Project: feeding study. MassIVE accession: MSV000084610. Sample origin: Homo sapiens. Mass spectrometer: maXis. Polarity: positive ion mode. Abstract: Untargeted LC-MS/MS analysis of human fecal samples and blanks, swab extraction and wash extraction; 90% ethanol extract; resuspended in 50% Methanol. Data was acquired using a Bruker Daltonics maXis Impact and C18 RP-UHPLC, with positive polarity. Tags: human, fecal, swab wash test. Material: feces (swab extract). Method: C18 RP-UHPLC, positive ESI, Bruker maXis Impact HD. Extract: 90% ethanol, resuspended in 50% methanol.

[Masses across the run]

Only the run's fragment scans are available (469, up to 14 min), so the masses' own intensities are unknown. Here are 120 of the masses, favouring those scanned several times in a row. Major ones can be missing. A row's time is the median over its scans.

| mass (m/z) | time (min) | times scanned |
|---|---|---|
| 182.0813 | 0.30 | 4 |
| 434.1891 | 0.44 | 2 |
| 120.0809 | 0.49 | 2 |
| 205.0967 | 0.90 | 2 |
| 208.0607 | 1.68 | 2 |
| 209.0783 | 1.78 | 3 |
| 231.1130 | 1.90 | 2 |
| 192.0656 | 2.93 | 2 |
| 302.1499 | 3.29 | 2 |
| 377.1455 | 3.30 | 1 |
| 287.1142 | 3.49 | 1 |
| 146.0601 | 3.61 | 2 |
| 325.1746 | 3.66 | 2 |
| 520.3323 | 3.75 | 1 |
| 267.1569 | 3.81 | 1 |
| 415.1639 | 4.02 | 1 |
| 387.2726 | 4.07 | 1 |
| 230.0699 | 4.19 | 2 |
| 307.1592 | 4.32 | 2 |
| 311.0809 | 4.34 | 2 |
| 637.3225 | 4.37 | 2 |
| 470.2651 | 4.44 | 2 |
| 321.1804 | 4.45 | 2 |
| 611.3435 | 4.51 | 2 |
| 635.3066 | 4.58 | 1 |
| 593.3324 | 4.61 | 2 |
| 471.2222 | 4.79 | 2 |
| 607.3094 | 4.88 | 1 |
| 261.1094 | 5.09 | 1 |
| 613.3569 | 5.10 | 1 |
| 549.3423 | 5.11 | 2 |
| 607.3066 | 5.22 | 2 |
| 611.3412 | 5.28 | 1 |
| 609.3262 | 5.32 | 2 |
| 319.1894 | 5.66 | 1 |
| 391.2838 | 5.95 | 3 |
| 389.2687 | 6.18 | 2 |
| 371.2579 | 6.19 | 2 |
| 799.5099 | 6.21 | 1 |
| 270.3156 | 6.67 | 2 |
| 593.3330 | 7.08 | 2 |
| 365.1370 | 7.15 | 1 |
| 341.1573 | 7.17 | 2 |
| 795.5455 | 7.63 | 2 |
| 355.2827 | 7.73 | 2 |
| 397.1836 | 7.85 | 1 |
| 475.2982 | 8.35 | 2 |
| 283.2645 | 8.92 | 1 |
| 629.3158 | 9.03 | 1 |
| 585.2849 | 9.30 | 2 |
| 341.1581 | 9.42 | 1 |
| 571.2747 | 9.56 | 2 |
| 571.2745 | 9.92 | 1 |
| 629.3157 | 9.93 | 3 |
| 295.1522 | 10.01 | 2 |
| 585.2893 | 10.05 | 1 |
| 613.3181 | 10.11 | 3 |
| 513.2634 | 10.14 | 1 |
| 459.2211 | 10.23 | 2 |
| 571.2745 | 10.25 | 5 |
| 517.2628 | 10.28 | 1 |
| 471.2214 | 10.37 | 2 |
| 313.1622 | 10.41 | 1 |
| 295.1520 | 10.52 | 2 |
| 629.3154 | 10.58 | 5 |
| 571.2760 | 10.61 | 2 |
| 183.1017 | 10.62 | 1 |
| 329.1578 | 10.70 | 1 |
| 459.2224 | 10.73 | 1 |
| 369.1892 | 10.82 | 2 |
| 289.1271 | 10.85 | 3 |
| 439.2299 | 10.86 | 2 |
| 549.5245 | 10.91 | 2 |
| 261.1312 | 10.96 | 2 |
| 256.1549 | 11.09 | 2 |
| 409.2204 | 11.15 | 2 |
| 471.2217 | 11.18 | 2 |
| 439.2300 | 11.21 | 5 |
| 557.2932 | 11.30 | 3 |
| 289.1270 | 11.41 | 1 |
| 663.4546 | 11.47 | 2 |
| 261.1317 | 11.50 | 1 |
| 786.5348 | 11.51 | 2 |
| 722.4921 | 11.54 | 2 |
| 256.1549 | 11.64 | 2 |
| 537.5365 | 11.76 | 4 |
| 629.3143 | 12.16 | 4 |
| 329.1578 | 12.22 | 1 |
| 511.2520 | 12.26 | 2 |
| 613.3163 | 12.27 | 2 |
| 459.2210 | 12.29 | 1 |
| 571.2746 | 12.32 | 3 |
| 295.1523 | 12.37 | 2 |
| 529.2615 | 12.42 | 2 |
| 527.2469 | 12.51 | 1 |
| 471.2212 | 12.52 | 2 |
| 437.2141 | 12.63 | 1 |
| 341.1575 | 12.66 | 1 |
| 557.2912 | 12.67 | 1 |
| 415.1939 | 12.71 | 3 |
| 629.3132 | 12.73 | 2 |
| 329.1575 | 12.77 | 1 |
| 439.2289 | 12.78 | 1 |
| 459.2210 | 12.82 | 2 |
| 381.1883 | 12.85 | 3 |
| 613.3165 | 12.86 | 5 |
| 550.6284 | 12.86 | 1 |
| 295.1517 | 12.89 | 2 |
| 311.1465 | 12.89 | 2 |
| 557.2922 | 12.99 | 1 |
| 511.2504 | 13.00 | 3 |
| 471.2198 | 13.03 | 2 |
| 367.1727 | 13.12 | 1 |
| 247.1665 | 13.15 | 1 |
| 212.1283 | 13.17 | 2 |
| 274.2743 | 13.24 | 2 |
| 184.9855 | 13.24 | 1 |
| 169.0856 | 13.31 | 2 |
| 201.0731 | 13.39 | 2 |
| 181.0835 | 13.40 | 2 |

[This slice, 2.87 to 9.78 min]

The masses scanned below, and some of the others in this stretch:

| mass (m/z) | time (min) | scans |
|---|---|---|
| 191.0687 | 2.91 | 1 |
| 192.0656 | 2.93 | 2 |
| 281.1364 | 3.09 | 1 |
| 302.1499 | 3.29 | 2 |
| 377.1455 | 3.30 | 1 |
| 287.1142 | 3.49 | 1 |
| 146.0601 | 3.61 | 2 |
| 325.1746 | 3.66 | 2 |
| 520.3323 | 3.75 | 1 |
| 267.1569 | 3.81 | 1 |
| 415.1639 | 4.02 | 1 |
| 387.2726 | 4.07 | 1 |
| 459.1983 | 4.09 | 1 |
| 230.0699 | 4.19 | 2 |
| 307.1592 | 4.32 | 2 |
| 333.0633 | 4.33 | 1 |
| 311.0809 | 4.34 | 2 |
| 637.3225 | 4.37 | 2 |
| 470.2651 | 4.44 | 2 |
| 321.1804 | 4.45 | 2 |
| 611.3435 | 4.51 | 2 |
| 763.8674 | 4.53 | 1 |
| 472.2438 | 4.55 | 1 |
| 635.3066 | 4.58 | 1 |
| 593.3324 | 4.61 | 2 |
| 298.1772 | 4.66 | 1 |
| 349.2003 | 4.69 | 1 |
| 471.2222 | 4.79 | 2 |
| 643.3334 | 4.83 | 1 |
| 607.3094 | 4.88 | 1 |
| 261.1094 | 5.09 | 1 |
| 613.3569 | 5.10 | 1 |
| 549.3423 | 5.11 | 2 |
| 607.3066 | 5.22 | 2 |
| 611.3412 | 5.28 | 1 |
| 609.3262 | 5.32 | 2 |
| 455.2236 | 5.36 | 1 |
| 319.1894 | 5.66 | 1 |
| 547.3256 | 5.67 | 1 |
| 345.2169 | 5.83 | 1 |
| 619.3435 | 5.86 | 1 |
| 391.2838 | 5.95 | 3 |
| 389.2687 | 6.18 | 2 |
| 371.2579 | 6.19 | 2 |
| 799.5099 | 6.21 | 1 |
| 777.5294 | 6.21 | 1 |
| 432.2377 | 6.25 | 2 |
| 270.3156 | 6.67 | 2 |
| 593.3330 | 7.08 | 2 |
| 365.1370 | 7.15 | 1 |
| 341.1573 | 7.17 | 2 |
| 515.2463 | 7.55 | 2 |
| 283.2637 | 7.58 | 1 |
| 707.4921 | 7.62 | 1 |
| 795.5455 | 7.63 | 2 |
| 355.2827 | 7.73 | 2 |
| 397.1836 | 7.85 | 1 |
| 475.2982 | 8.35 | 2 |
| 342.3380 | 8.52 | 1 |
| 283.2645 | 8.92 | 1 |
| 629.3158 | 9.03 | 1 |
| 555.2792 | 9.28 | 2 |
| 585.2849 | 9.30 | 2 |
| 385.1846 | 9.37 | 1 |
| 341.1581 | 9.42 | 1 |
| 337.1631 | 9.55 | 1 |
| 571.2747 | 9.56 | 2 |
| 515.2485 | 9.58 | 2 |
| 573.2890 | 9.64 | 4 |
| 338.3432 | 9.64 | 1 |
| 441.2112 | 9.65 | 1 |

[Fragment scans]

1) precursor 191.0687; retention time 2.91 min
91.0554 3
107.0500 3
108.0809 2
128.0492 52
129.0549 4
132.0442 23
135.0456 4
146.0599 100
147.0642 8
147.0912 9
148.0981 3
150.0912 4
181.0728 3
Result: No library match. Formula: undetermined. By mass alone: 128.0492 C9H6N+.

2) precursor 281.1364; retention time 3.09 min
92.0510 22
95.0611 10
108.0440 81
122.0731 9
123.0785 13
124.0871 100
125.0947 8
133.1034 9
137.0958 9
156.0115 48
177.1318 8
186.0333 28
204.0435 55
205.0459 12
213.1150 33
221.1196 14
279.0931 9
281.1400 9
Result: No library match. Formula: undetermined. By mass alone: 95.0611 C5H7N2+.

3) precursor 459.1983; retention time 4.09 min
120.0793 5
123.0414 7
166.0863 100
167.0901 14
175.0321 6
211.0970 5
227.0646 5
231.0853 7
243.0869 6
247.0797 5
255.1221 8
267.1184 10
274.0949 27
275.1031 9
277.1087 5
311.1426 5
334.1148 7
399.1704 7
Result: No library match. Formula: undetermined.

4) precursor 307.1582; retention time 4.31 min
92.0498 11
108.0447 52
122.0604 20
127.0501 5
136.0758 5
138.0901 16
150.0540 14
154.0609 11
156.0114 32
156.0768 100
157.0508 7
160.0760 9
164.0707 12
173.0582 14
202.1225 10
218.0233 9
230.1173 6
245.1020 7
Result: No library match. Formula: undetermined. By mass alone: 122.0604 C7H8NO+, 108.0447 C6H6NO+, 92.0498 C6H6N+.

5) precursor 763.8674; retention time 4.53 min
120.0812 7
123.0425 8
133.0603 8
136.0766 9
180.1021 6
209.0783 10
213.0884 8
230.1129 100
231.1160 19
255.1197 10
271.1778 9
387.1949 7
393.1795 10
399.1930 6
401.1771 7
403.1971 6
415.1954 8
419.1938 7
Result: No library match. Formula: undetermined. By mass alone: 136.0766 C8H10NO+, 120.0812 C8H10N+.

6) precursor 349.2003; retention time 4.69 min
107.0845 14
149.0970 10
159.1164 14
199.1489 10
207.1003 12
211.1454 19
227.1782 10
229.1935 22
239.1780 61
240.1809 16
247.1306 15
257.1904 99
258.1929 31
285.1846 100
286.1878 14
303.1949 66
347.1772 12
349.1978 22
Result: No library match. Formula: undetermined. Mass differences fit CH2O2 to 303.1949, CH2O2 + H2O to 285.1846. By mass alone: 159.1164 C12H15+, 149.0970 C10H13O+.

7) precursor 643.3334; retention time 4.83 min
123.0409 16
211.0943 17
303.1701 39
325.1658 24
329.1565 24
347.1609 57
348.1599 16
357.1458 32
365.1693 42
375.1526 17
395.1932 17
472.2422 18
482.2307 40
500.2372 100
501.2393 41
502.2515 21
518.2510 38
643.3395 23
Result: Likely formula C33H46N4O9 ([M+H]+, ion C33H47N4O9+). A better scan would help confirm this. (p = 0.76).
Peak assignments: 211.0943: C9H13N3O3+• | 303.1701: C17H23N2O3+ | 329.1565: C11H25N2O9+ | 347.1609: C18H23N2O5+ | 348.1599: C22H22NO3+ | 357.1458: C19H21N2O5+ | 365.1693: C18H25N2O6+ | 375.1526: C14H23N4O8+ | 395.1932: C18H27N4O6+ | 500.2372: C26H34N3O7+ (C7H13NO2 lost) | 518.2510: C26H36N3O8+ (C7H11NO lost) | 643.3395: C33H47N4O9+ precursor

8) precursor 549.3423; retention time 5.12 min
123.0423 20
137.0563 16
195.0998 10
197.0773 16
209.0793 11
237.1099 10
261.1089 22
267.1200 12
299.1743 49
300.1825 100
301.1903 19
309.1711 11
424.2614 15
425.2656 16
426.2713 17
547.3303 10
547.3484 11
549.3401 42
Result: Likely formula C32H44N4O4 ([M+H]+, ion C32H45N4O4+). A better scan would help confirm this. (p = 0.84).
Peak assignments: 299.1743: C18H23N2O2+ | 300.1825: C18H24N2O2+• | 301.1903: C18H25N2O2+ | 309.1711: C18H21N4O+ | 425.2656: C25H35N3O3+• | 549.3401: C32H45N4O4+ precursor

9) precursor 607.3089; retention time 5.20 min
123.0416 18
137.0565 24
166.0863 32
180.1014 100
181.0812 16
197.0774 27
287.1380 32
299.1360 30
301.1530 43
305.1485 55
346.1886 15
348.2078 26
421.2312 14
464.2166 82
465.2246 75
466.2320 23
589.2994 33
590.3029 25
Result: Likely formula C33H42N4O7 ([M+H]+, ion C33H43N4O7+). (p = 0.89).
Peak assignments: 166.0863: C9H12NO2+ | 180.1014: C10H14NO2+ | 287.1380: C16H19N2O3+ | 299.1360: C12H19N4O5+ | 301.1530: C14H23NO6+• | 305.1485: C16H21N2O4+ | 346.1886: C19H26N2O4+• | 348.2078: C22H26N3O+ | 464.2166: C26H30N3O5+ (C7H13NO2 lost) | 465.2246: C26H31N3O5+• | 466.2320: C26H32N3O5+ (C7H11NO2 lost) | 589.2994: C33H41N4O6+ (H2O lost)

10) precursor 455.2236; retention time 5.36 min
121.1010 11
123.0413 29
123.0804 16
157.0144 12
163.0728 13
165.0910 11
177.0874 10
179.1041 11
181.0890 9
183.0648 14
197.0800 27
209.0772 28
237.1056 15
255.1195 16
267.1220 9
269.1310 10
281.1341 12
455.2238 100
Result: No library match. Formula: undetermined. By mass alone: 121.1010 C9H13+.

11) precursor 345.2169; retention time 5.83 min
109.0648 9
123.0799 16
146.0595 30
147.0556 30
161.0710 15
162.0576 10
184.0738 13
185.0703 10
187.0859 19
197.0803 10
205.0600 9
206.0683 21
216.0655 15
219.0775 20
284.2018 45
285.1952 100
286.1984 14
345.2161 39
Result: Likely formula C20H28N2O3 ([M+H]+, ion C20H29N2O3+). (p = 0.81).
Peak assignments: 109.0648: C7H9O+ | 146.0595: C9H8NO+ (C11H21NO2 lost) | 147.0556: C8H7N2O+ (C12H22O2 lost) | 161.0710: C9H9N2O+ (C11H20O2 lost) | 185.0703: C11H9N2O+ (C9H20O2 lost) | 187.0859: C11H11N2O+ (C9H18O2 lost) | 205.0600: C10H9N2O3+ (C10H20 lost) | 206.0683: C10H10N2O3+• | 216.0655: C12H10NO3+ (C8H19N lost) | 219.0775: C11H11N2O3+ (C9H18 lost) | 284.2018: C19H26NO+ (CH3NO2 lost) | 285.1952: C18H25N2O+ (C2H4O2 lost) | 345.2161: C20H29N2O3+ precursor

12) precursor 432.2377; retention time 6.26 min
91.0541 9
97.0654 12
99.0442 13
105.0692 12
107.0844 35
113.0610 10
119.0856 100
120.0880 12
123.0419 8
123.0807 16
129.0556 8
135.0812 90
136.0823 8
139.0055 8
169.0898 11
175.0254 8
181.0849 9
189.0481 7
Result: Ion formula probably C24H34NO6+. (p = 0.84).
Peak assignments: 91.0541: C7H7+ | 97.0654: C6H9O+ | 99.0442: C5H7O2+ | 105.0692: C8H9+ | 119.0856: C9H11+ | 129.0556: C6H9O3+ | 135.0812: C9H11O+

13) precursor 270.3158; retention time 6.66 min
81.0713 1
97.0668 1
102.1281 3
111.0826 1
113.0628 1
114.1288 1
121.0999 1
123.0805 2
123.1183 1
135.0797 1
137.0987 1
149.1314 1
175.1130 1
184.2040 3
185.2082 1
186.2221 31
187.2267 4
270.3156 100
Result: Composition C18H40N+; not identified further. A better scan would help confirm this. (p = 0.96).
Peak assignments: 102.1281: C6H16N+ (C12H24 lost) | 186.2221: C12H28N+ (C6H12 lost) | 270.3156: C18H40N+ precursor

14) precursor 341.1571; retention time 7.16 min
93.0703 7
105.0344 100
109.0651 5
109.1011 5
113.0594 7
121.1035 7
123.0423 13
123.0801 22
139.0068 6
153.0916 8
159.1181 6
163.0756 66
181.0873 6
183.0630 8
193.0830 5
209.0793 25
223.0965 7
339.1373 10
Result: Ion formula probably C15H26NaO7+. The call may need more than this one scan. (p = 0.69).
Peak assignments: 93.0703: C7H9+ | 105.0344: C7H5O+ | 109.0651: C7H9O+ | 109.1011: C8H13+ | 113.0594: C6H9O2+ | 153.0916: C9H13O2+ (C6H13NaO5 lost) | 163.0756: C10H11O2+ | 223.0965: C12H15O4+

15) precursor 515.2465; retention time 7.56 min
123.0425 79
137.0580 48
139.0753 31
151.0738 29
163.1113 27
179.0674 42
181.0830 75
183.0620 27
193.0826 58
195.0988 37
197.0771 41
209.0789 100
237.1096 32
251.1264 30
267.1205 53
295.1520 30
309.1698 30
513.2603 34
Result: Ion formula probably C21H35N6O9+. The call may need more than this one scan. (p = 0.76).
Peak assignments: 139.0753: C8H11O2+ | 163.1113: C11H15O+

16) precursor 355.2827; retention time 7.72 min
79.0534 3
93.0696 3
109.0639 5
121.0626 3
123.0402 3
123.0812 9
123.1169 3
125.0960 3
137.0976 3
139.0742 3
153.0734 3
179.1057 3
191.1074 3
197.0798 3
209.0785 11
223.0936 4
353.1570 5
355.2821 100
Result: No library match. Formula: undetermined. By mass alone: 123.1169 C9H15+, 93.0696 C7H9+.

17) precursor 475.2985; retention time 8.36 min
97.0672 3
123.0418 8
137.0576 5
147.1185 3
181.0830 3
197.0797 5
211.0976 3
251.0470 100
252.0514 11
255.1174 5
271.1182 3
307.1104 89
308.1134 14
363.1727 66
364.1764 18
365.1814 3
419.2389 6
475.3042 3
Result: Likely formula C28H43O4P ([M+H]+, ion C28H44O4P+). (p = 0.87). Class: Organic phosphoric acids and derivatives.
Peak assignments: 251.0470: C12H12O4P+ | 307.1104: C16H20O4P+ (C12H24 lost) | 363.1727: C20H28O4P+ (C8H16 lost)

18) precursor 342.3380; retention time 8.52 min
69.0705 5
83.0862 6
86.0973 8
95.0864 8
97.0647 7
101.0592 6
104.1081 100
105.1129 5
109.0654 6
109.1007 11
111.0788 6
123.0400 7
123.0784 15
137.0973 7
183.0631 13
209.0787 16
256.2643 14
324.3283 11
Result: Ion formula probably C21H44NO2+.

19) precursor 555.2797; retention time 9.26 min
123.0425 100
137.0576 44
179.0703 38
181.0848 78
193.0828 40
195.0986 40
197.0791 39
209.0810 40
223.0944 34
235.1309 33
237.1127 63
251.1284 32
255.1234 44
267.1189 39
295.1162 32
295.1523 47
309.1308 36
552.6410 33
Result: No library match. Formula: undetermined.

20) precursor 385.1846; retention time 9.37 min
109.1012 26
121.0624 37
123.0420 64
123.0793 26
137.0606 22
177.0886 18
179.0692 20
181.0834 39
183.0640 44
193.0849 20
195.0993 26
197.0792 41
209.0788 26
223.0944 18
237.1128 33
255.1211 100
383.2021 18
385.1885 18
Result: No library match. Formula: undetermined. By mass alone: 109.1012 C8H13+.

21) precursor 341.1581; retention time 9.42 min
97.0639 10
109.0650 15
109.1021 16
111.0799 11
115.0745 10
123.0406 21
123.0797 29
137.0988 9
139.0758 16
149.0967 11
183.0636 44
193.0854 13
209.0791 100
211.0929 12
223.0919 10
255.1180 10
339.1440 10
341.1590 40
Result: Likely formula C15H26O7 ([M+Na]+, ion C15H26NaO7+). A better scan would help confirm this. (p = 0.72).
Peak assignments: 97.0639: C6H9O+ | 109.0650: C7H9O+ | 109.1021: C8H13+ | 111.0799: C7H11O+ | 115.0745: C6H11O2+ | 139.0758: C8H11O2+ | 149.0967: C10H13O+ | 341.1590: C15H26NaO7+ precursor

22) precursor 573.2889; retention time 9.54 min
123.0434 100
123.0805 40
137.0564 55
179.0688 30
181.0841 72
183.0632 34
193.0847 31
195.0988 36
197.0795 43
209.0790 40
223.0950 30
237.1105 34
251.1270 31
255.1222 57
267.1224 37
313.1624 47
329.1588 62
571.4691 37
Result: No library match. Tentative formulas, best first: C26H46NaO12+, score 0.18.

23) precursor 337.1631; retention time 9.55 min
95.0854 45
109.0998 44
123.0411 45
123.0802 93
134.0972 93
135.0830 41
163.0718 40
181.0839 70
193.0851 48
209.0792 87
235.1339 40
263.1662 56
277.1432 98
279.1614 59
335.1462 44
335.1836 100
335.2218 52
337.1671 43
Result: Ion formula probably C16H26NaO6+. The call may need more than this one scan. (p = 0.66).
Peak assignments: 95.0854: C7H11+ | 277.1432: C16H21O4+

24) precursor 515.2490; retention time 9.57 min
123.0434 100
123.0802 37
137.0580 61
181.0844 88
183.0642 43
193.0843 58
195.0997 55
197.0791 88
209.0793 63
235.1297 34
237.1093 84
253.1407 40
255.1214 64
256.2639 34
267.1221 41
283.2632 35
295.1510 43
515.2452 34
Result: Ion formula probably C21H35N6O9+. The call may need more than this one scan. (p = 0.55)

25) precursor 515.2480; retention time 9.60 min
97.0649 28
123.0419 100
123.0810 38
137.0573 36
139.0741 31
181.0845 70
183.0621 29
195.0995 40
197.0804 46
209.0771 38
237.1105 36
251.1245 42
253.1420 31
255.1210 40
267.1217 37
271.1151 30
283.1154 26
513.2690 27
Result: Ion formula probably C21H35N6O9+. The call may need more than this one scan. (p = 0.65).
Peak assignments: 97.0649: C6H9O+ | 139.0741: C6H9N3O+•

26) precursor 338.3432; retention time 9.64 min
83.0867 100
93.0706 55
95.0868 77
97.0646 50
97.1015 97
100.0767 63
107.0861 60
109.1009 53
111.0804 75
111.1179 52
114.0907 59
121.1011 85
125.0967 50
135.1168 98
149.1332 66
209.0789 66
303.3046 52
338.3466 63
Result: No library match. Formula: undetermined. By mass alone: 135.1168 C10H15+, 125.0967 C8H13O+, 121.1011 C9H13+, 109.1009 C8H13+, 107.0861 C8H11+, 97.1015 C7H13+, 93.0706 C7H9+.

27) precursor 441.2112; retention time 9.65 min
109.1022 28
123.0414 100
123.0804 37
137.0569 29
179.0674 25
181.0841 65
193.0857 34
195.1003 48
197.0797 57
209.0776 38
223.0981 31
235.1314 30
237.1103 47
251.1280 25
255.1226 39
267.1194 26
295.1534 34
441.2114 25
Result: Ion formula probably C20H34NaO9+. A better scan would help confirm this. (p = 0.77).
Peak assignments: 109.1022: C8H13+ | 251.1280: C14H19O4+ | 441.2114: C20H34NaO9+ precursor

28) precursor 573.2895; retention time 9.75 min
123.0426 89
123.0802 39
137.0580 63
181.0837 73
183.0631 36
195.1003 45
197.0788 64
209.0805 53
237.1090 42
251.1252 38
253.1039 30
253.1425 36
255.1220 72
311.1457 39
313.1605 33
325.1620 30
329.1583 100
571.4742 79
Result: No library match. Formula: undetermined.

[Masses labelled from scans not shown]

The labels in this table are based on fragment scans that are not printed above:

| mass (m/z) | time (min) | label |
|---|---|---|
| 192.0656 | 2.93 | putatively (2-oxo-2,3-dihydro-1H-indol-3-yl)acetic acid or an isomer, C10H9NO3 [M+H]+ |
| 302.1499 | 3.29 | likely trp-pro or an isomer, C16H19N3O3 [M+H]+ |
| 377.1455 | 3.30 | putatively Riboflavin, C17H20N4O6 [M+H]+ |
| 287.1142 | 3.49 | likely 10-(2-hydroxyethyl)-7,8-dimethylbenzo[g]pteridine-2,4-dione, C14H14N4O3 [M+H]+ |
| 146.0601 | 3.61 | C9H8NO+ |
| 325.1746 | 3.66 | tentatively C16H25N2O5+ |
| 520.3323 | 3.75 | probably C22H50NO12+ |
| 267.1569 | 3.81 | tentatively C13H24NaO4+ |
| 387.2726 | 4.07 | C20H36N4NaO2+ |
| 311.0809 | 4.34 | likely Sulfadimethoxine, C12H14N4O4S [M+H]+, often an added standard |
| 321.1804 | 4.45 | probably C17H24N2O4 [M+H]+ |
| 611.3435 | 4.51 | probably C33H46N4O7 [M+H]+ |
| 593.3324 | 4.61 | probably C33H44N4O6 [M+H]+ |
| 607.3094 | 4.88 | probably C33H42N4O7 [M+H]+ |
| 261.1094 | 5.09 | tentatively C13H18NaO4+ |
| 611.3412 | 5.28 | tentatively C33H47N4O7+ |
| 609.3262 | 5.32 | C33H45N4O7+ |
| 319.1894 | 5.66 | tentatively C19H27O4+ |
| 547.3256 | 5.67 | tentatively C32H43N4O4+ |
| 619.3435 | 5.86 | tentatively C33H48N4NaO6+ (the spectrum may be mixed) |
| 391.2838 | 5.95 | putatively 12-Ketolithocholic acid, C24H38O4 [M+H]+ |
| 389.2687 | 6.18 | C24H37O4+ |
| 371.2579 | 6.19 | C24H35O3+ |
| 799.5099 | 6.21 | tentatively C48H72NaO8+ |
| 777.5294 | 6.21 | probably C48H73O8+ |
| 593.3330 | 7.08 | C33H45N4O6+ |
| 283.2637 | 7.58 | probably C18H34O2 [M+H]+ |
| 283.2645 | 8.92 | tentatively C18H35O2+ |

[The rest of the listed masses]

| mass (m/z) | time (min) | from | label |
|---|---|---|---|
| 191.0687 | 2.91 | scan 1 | unlabelled |
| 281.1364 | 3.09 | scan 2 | unlabelled |
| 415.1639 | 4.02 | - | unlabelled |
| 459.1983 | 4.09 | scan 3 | unlabelled |
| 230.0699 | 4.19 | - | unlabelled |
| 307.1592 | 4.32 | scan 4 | unlabelled |
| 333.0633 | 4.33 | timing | probably [M+Na]+ of the molecule that gives 311.0809 (likely Sulfadimethoxine), often an added standard |
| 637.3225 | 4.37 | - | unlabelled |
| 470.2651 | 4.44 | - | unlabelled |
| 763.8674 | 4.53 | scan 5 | unlabelled |
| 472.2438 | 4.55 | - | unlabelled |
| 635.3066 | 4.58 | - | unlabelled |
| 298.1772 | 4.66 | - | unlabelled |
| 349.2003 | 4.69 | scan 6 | unlabelled |
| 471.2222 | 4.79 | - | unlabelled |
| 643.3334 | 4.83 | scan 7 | probably C33H46N4O9 [M+H]+ |
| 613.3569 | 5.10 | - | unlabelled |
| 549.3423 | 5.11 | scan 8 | probably C32H44N4O4 [M+H]+ |
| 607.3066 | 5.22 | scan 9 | probably C33H42N4O7 [M+H]+ |
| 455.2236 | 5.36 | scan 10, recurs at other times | unlabelled (perhaps background, or a peak's tail) |
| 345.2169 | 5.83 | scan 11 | probably C20H28N2O3 [M+H]+ |
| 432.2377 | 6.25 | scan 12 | tentatively C24H34NO6+ |
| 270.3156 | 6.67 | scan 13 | probably C18H40N+ |
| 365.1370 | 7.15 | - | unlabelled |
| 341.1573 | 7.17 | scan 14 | tentatively C15H26NaO7+ |
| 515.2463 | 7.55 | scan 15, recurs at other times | tentatively C21H35N6O9+ (perhaps background, or a peak's tail) |
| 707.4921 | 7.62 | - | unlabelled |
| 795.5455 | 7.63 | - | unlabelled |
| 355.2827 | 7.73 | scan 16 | unlabelled |
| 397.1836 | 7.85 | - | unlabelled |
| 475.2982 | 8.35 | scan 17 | probably C28H43O4P [M+H]+ |
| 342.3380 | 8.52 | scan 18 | tentatively C21H44NO2+ |
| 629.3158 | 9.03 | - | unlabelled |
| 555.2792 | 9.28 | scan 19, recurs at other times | unlabelled (perhaps background, or a peak's tail) |
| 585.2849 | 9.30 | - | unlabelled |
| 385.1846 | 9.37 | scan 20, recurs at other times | unlabelled (perhaps background, or a peak's tail) |
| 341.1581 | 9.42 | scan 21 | probably C15H26O7 [M+Na]+ |
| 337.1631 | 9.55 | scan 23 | tentatively C16H26NaO6+ |
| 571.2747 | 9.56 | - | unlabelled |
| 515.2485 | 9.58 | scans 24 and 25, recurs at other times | tentatively C21H35N6O9+ (perhaps background, or a peak's tail) |
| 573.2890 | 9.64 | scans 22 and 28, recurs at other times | unlabelled (perhaps background, or a peak's tail) |
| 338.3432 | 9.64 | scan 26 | unlabelled |
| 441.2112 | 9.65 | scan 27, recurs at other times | tentatively C20H34NaO9+ (perhaps background, or a peak's tail) |

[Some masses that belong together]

- At 4.34 min, 2 masses probably come from one molecule, likely Sulfadimethoxine (C12H14N4O4S), often an added standard: 311.0809 [M+H]+ and 333.0633 [M+Na]+.